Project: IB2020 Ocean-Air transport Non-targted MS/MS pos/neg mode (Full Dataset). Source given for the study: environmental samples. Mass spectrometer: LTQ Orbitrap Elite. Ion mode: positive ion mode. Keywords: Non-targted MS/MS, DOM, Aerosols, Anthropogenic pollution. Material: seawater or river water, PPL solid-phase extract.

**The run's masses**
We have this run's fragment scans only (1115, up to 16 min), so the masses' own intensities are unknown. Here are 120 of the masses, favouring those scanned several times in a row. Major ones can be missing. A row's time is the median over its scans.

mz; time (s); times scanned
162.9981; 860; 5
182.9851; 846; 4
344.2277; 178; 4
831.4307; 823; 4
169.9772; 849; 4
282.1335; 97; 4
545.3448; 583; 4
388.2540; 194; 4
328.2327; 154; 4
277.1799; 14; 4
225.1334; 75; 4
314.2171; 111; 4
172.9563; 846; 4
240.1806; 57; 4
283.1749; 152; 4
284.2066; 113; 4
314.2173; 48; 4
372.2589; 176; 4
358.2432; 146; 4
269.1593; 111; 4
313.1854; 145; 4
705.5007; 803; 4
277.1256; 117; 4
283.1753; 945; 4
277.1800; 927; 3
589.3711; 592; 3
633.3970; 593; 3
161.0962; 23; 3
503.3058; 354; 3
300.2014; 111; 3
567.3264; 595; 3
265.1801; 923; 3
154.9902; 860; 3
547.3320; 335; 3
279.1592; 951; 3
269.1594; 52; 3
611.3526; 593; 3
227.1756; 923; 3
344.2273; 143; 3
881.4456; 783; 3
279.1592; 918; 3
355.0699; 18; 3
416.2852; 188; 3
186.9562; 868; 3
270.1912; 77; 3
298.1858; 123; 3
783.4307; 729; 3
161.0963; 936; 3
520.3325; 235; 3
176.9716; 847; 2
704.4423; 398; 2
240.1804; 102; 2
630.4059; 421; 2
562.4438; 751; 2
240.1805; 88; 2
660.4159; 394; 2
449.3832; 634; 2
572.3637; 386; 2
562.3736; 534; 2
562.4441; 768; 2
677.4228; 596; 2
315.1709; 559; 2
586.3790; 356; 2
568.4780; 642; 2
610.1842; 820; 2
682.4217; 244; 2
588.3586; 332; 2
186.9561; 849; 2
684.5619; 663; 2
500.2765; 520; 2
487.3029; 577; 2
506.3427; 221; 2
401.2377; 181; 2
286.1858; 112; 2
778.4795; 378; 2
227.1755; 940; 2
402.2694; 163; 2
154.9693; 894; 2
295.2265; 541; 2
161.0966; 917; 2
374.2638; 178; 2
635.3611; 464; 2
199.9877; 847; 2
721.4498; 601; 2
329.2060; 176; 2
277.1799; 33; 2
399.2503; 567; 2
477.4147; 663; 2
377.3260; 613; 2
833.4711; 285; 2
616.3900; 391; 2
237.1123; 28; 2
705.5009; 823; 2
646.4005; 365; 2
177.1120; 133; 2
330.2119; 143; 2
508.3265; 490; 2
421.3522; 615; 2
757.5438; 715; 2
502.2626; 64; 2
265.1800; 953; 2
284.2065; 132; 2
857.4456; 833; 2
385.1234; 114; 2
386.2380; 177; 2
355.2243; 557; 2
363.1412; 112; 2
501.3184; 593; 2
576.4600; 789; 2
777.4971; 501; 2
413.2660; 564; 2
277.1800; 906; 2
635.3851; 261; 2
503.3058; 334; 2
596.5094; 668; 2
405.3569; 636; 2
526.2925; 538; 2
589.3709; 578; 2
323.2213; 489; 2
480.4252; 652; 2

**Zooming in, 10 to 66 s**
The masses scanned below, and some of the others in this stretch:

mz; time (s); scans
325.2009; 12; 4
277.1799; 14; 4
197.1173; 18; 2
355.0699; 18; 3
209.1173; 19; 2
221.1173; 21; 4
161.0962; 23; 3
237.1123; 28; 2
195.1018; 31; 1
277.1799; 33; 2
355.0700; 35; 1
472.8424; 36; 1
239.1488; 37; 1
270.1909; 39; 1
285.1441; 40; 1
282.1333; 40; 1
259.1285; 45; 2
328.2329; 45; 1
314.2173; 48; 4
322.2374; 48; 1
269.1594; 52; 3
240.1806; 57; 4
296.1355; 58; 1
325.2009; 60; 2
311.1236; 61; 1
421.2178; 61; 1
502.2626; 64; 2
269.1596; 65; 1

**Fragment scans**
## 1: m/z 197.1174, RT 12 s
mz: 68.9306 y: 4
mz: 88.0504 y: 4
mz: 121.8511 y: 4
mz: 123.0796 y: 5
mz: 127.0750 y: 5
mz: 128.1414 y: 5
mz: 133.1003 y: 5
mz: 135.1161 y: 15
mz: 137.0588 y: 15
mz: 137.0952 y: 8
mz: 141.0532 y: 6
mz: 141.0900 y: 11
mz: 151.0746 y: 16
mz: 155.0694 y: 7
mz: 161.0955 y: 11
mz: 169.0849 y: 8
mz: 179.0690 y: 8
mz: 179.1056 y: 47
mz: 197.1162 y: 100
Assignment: [M+H]+ of C11H16O3; probably Loliolide, CC1(C)CC(O)CC2(C)OC(=O)C=C12 or a near isomer.
Assigned peaks: 197.1162: C11H17O3+ (precursor); 179.1056: C11H15O2+ loss of H2O; 169.0849: C9H13O3+ loss of C2H4; 161.0955: C11H13O+ loss of 2 H2O; 155.0694: C8H11O3+ loss of C3H6; 151.0746: C9H11O2+ loss of C2H6O; 141.0900: C8H13O2+ loss of C3H4O; 141.0532: C7H9O3+ loss of C4H8; 137.0952: C9H13O+ loss of C2H4O2; 137.0588: C8H9O2+ loss of C3H8O; 135.1161: C10H15+ loss of CH2O3; 127.0750: C7H11O2+ loss of C4H6O; 123.0796: C8H11O+ loss of C3H6O2
Ranked candidates for C11H16O3 [M+H]+: Loliolide, CC1(C)CC(O)CC2(C)OC(=O)C=C12 (0.43); other (0.57)

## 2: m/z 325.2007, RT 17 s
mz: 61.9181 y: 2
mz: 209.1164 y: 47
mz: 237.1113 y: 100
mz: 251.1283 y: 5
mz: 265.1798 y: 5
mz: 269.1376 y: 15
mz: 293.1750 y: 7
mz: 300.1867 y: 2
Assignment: C18H29O5+; most likely C18H28O5 as [M+H]+. No structure assigned.
Assigned peaks: 269.1376: C14H21O5+ loss of C4H8; 237.1113: C13H17O4+ loss of C5H12O; 209.1164: C12H17O3+ loss of C6H12O2

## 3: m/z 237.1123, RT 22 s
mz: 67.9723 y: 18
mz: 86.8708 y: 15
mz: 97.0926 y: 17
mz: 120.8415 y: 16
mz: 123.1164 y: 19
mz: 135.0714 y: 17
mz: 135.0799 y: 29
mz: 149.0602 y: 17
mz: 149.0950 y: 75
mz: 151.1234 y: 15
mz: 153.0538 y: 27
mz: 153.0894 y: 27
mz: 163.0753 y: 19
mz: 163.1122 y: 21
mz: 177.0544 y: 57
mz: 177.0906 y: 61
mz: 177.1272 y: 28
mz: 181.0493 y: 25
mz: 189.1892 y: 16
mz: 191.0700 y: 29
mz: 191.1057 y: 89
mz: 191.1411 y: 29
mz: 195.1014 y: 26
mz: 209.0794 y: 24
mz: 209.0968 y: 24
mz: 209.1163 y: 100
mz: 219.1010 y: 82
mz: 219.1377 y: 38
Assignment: Candidate ion formulas, none certain: C13H17O4+, score 0.92. If right, neutral C13H16O4, [M+H]+. Assuming C13H17O4+: assigned product ions: 219.1010 C13H15O3+, 209.1163 C12H17O3+, 209.0794 C11H13O4+, 195.1014 C11H15O3+, 191.1057 C12H15O2+, 191.0700 C11H11O3+, 181.0493 C9H9O4+, 177.0906 C11H13O2+, 177.0544 C10H9O3+, 163.0753 C10H11O2+, 153.0894 C9H13O2+, 153.0538 C8H9O3+, 149.0950 C10H13O+, 135.0799 C9H11O+, 123.1164 C9H15+. Neutral losses: H2O to 219.1010, CO to 209.1163, CH2O2 to 191.1057, C2H4O2 to 177.0906.

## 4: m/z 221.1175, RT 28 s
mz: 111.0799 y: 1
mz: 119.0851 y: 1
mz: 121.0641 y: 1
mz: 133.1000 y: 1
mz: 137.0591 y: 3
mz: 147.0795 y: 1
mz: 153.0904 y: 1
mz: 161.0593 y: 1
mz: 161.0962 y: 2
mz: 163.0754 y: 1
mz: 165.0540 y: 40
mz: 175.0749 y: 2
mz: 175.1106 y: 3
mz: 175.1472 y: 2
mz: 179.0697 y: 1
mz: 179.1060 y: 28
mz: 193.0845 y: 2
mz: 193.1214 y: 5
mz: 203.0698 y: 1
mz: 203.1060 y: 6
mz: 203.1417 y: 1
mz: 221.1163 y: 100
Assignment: C13H17O3+; most likely C13H16O3 as [M+H]+. No structure assigned.
Assigned peaks: 221.1163: C13H17O3+ (precursor); 203.1060: C13H15O2+ loss of H2O; 193.1214: C12H17O2+ loss of CO; 193.0845: C11H13O3+ loss of C2H4; 179.1060: C11H15O2+ loss of C2H2O; 175.1106: C12H15O+ loss of CH2O2; 175.0749: C11H11O2+ loss of C2H6O; 165.0540: C9H9O3+ loss of C4H8; 161.0962: C11H13O+ loss of C2H4O2; 137.0591: C8H9O2+ loss of C5H8O

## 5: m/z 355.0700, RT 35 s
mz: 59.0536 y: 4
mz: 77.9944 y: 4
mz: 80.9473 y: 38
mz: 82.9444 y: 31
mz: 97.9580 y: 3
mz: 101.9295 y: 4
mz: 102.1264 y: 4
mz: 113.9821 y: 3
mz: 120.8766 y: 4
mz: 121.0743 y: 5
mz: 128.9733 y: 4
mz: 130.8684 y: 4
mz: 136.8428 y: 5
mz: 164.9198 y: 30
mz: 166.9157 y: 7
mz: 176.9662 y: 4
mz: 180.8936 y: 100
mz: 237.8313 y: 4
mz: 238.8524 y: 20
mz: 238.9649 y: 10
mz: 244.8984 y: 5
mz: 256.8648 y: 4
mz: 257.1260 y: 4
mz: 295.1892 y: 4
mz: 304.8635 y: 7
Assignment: Reads as inorganic or metal-containing ion.

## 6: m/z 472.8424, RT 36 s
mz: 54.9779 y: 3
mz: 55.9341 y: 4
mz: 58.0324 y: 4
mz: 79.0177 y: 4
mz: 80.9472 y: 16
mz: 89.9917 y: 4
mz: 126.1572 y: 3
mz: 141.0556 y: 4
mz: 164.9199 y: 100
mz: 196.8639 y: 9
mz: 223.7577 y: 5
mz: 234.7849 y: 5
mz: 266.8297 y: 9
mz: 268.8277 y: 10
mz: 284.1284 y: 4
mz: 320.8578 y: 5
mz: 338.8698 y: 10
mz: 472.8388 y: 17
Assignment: Reads as inorganic or metal-containing ion.

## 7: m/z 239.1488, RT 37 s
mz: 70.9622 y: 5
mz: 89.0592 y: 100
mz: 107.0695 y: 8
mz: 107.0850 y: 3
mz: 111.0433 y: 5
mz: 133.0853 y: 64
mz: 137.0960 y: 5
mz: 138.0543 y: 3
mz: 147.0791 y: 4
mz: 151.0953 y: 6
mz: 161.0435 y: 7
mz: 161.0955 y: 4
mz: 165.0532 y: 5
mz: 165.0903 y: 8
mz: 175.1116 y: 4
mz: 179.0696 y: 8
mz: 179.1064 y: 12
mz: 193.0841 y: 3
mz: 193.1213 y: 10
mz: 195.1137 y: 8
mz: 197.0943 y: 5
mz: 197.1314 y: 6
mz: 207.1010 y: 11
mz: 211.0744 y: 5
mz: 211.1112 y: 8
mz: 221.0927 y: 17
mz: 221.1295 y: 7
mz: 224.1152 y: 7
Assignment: Candidate ion formulas, none certain: C10H23O6+, score 0.48. Fragments with one fitting formula: 107.0695 C4H11O3+, 89.0592 C4H9O2+. Possible markers: 89.0592 (polyethylene glycol unit).

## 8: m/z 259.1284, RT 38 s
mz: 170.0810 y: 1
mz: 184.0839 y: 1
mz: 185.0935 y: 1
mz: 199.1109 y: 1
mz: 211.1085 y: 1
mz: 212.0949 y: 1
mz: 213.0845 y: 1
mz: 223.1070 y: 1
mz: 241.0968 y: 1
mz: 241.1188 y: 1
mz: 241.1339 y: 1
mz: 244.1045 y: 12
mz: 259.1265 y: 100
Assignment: C11H19N2O5+; most likely C11H18N2O5 as [M+H]+. No structure assigned. Likely class: Carboxylic acids and derivatives. This scan alone may not settle the call.
Assigned peaks: 259.1265: C11H19N2O5+ (precursor); 244.1045: C10H16N2O5+•; 223.1070: C11H15N2O3+ loss of 2 H2O; 170.0810: C8H12NO3+ loss of C3H7NO2
Ranked candidates for C11H18N2O5 [M+H]+: aplysiapalythine C, CN=C1CC(O)(CO)CC(NCC(=O)O)=C1OC (0.35); other (0.65)

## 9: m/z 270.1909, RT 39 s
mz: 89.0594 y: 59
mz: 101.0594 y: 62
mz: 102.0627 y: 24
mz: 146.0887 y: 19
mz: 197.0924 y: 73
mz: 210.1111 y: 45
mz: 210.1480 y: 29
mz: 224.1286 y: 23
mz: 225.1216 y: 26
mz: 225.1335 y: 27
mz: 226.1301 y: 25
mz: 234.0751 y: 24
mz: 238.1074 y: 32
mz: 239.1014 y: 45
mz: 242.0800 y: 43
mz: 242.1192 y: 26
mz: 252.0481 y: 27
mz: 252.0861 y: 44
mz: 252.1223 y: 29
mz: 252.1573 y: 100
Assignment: Unknown.

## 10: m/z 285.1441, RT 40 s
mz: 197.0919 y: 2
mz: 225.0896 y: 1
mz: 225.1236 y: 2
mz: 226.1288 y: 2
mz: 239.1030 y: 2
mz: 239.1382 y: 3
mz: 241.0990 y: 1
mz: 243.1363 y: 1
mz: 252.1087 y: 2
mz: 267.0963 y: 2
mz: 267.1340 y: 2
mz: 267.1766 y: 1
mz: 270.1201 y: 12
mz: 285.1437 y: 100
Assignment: Tentatively Palythene, CC=CNC1=C(OC)C(=NCC(=O)O)CC(O)(CO)C1 (C13H20N2O5, [M+H]+). Likely class: Carboxylic acids and derivatives. This scan alone may not settle the call.
Assigned peaks: 285.1437: C13H21N2O5+ (precursor); 270.1201: C12H18N2O5+•; 252.1087: C12H16N2O4+•; 239.1382: C12H19N2O3+ loss of CH2O2; 197.0919: C9H13N2O3+ loss of C4H8O2
Ranked candidates for C13H20N2O5 [M+H]+: Palythene, CC=CNC1=C(OC)C(=NCC(=O)O)CC(O)(CO)C1 (0.70); other (0.30)

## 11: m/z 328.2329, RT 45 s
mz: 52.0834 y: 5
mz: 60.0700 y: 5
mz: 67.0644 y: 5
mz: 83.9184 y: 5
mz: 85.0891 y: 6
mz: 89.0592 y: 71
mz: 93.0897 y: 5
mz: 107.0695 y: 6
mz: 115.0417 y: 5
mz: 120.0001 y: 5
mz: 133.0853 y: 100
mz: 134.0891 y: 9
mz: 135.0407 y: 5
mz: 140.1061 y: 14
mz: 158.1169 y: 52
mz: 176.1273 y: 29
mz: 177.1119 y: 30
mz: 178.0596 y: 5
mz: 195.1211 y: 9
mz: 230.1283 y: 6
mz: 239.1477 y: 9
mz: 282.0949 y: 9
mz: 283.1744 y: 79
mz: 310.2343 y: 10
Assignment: Best ion formula, uncertain: C14H34NO7+. Likely class: Organooxygen compounds.
Assigned peaks: 283.1744: C12H27O7+ loss of C2H7N; 239.1477: C10H23O6+ loss of C4H11NO; 195.1211: C8H19O5+ loss of C6H15NO2; 177.1119: C8H17O4+; 176.1273: C8H18NO3+; 158.1169: C8H16NO2+; 107.0695: C4H11O3+; 89.0592: C4H9O2+

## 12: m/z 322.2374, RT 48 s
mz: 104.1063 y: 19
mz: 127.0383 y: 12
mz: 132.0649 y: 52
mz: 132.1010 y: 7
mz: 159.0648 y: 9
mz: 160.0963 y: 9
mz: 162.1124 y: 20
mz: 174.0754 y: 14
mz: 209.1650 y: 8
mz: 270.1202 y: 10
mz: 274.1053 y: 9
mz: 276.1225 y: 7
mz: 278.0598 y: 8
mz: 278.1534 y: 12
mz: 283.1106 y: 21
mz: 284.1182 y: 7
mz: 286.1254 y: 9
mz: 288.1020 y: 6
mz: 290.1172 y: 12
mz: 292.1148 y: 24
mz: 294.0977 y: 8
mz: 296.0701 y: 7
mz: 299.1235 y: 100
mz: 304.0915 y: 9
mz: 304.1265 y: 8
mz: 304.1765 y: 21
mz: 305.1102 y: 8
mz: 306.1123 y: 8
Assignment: Ion formula C19H32NO3+; adduct and structure open. This scan alone may not settle the call.

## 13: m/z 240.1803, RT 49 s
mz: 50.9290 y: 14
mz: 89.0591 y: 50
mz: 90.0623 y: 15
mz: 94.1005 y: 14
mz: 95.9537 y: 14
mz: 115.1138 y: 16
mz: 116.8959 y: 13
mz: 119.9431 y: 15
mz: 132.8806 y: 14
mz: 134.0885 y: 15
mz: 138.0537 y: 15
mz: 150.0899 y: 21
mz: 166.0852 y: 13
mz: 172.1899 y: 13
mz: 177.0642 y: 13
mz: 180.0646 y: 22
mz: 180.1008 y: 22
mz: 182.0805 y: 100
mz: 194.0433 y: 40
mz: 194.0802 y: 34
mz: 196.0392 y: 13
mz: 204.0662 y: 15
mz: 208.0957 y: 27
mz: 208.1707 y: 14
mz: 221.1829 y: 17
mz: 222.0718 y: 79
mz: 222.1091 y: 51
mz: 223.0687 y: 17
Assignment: Ion formula C10H26NO5+; adduct and structure open. This scan alone may not settle the call.

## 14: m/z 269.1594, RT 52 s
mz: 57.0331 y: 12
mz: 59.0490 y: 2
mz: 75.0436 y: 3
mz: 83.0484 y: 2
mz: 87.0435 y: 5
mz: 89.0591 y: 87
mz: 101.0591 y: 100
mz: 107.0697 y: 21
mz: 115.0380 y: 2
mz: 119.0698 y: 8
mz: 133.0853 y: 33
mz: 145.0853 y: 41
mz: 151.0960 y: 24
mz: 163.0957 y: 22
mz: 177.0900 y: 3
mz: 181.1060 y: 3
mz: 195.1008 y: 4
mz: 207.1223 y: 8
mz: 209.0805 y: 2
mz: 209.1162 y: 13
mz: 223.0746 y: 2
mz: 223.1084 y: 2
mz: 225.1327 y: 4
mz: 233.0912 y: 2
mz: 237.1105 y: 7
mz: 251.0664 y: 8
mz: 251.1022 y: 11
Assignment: Candidate ion formulas, none certain: C11H25O7+, score 0.70. If right, neutral C11H24O7, [M+H]+. Assuming C11H25O7+: fragment formulas: 225.1327 C9H21O6+, 207.1223 C9H19O5+, 163.0957 C7H15O4+, 151.0960 C6H15O4+, 145.0853 C7H13O3+, 119.0698 C5H11O3+, 107.0697 C4H11O3+, 101.0591 C5H9O2+, 89.0591 C4H9O2+, 87.0435 C4H7O2+, 57.0331 C3H5O+.

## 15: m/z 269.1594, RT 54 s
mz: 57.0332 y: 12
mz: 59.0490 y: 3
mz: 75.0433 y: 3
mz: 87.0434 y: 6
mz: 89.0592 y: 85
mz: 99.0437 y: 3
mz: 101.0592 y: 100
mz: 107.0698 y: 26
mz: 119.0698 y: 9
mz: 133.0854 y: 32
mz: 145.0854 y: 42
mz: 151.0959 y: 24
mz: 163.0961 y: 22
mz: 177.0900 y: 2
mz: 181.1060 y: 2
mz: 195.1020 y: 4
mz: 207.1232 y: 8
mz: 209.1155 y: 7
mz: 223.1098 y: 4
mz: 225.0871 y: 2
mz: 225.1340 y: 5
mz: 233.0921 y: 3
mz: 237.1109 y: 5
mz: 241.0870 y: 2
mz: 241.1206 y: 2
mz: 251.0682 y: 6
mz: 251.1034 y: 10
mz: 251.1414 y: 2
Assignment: Candidate ion formulas, none certain: C11H25O7+, score 0.76. If right, neutral C11H24O7, [M+H]+. Assuming C11H25O7+: peaks explained: 163.0961 C7H15O4+, 151.0959 C6H15O4+, 145.0854 C7H13O3+, 119.0698 C5H11O3+, 107.0698 C4H11O3+, 101.0592 C5H9O2+, 89.0592 C4H9O2+, 87.0434 C4H7O2+, 57.0332 C3H5O+.

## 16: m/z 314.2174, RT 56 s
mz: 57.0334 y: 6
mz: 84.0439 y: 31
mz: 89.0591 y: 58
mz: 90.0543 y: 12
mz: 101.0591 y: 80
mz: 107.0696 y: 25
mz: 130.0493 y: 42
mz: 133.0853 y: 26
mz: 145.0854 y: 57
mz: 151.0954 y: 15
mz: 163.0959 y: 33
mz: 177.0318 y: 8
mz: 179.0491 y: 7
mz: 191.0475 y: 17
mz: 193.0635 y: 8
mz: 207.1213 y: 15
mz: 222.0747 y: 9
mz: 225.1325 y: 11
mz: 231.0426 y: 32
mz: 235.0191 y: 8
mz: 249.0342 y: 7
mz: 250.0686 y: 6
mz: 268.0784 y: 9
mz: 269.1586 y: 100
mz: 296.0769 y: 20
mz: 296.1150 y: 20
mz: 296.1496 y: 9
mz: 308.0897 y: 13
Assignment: Best ion formula, uncertain: C13H32NO7+.
Assigned peaks: 269.1586: C11H25O7+ loss of C2H7N; 225.1325: C9H21O6+ loss of C4H11NO; 163.0959: C7H15O4+; 151.0954: C6H15O4+ loss of C7H17NO3; 145.0854: C7H13O3+; 107.0696: C4H11O3+; 101.0591: C5H9O2+; 89.0591: C4H9O2+; 57.0334: C3H5O+

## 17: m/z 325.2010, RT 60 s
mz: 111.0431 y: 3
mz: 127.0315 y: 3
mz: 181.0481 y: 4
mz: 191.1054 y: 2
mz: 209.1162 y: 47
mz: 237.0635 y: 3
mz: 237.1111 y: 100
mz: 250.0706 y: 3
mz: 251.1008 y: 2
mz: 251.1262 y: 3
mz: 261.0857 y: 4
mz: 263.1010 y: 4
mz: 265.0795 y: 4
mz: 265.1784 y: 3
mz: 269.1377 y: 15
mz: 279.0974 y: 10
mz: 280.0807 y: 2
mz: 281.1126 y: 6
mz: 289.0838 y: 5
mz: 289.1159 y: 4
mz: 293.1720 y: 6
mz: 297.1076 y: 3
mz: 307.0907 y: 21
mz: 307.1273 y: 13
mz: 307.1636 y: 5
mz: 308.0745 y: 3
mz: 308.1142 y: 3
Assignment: Candidate ion formulas, none certain: C18H29O5+, score 0.52. If right, neutral C18H28O5, [M+H]+. Assuming C18H29O5+: fragments: 269.1377 C14H21O5+, 237.1111 C13H17O4+, 209.1162 C12H17O3+. Neutral losses: C4H8 to 269.1377.

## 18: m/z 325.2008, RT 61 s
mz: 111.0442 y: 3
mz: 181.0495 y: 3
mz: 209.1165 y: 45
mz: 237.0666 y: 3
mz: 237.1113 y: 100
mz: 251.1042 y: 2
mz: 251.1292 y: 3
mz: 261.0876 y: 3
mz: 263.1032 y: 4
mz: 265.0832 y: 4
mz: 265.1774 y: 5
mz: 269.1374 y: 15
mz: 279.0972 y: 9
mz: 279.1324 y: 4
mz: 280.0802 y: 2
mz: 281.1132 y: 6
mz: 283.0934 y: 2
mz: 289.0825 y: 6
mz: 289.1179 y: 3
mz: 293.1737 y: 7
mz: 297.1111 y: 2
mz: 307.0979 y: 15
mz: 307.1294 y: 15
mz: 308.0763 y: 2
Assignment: Best ion formula, uncertain: C18H29O5+. The call may need more than this one scan.
Assigned peaks: 293.1737: C17H25O4+ loss of CH4O; 269.1374: C14H21O5+ loss of C4H8; 237.1113: C13H17O4+ loss of C5H12O; 209.1165: C12H17O3+ loss of C6H12O2

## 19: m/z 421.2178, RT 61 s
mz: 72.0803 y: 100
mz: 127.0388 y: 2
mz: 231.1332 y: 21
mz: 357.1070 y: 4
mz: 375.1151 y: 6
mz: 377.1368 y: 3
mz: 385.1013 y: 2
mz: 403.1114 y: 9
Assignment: Candidate ion formulas, none certain: C18H33N2O9+, score 0.33. Fragments with one fitting formula: 72.0803 C4H10N+.

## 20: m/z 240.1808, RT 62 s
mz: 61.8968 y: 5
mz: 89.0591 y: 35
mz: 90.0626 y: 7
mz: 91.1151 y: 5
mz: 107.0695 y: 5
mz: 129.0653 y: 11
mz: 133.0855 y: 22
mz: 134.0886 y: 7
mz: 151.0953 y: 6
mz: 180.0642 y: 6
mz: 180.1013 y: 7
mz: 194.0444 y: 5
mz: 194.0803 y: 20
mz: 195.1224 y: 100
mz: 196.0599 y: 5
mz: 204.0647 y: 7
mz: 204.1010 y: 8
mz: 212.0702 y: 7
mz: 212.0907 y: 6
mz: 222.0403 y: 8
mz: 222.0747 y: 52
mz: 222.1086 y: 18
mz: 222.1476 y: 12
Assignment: Tentatively 3,6,9,12-Tetraoxatetradecan-1-ol, CCOCCOCCOCCOCCO (C10H22O5, [M+NH4]+).
Assigned peaks: 195.1224: C8H19O5+ loss of C2H7N; 151.0953: C6H15O4+ loss of C4H11NO; 107.0695: C4H11O3+ loss of C6H15NO2; 89.0591: C4H9O2+
Ranked candidates for C10H22O5 [M+NH4]+: 3,6,9,12-Tetraoxatetradecan-1-ol, CCOCCOCCOCCOCCO (0.60); other (0.40)

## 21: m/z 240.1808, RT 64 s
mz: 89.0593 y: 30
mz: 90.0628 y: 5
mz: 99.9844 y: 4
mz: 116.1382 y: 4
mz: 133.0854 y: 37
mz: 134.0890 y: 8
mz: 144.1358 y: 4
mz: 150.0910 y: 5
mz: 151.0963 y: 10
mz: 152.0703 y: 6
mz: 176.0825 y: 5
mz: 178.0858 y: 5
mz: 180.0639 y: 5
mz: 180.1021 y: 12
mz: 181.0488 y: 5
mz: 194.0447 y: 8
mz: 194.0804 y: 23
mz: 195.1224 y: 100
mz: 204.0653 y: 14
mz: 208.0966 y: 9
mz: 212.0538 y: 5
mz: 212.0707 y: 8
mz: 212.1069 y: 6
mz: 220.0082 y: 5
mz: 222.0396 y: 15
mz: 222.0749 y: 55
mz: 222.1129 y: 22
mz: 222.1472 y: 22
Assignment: Tentatively 3,6,9,12-Tetraoxatetradecan-1-ol, CCOCCOCCOCCOCCO (C10H22O5, [M+NH4]+).

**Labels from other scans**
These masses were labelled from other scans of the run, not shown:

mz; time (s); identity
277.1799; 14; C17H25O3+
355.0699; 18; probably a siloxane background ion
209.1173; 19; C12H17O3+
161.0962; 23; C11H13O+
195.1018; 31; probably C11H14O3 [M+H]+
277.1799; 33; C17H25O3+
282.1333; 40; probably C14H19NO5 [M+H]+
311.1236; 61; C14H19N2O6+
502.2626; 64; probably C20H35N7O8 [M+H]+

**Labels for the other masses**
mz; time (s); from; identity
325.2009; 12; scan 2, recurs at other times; probably C18H28O5 [M+H]+ (perhaps background, or a peak's tail)
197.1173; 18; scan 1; likely Loliolide or an isomer, C11H16O3 [M+H]+
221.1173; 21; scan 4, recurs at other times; probably C13H16O3 [M+H]+ (perhaps background, or a peak's tail)
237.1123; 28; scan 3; no label
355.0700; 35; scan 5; probably an inorganic or metal-containing ion
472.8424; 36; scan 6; probably an inorganic or metal-containing ion
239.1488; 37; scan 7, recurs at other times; no label (perhaps background, or a peak's tail)
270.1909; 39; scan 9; no label
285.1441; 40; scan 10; tentatively Palythene, C13H20N2O5 [M+H]+
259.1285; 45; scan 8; probably C11H18N2O5 [M+H]+
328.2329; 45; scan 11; tentatively C14H34NO7+
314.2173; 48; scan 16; tentatively C13H32NO7+
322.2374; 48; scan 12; probably C19H32NO3+
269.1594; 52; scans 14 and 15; no label
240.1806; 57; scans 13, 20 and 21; tentatively 3,6,9,12-Tetraoxatetradecan-1-ol, C10H22O5 [M+NH4]+, usually a lab contaminant
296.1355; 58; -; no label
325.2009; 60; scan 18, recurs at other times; tentatively C18H29O5+ (perhaps background, or a peak's tail)
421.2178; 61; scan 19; no label
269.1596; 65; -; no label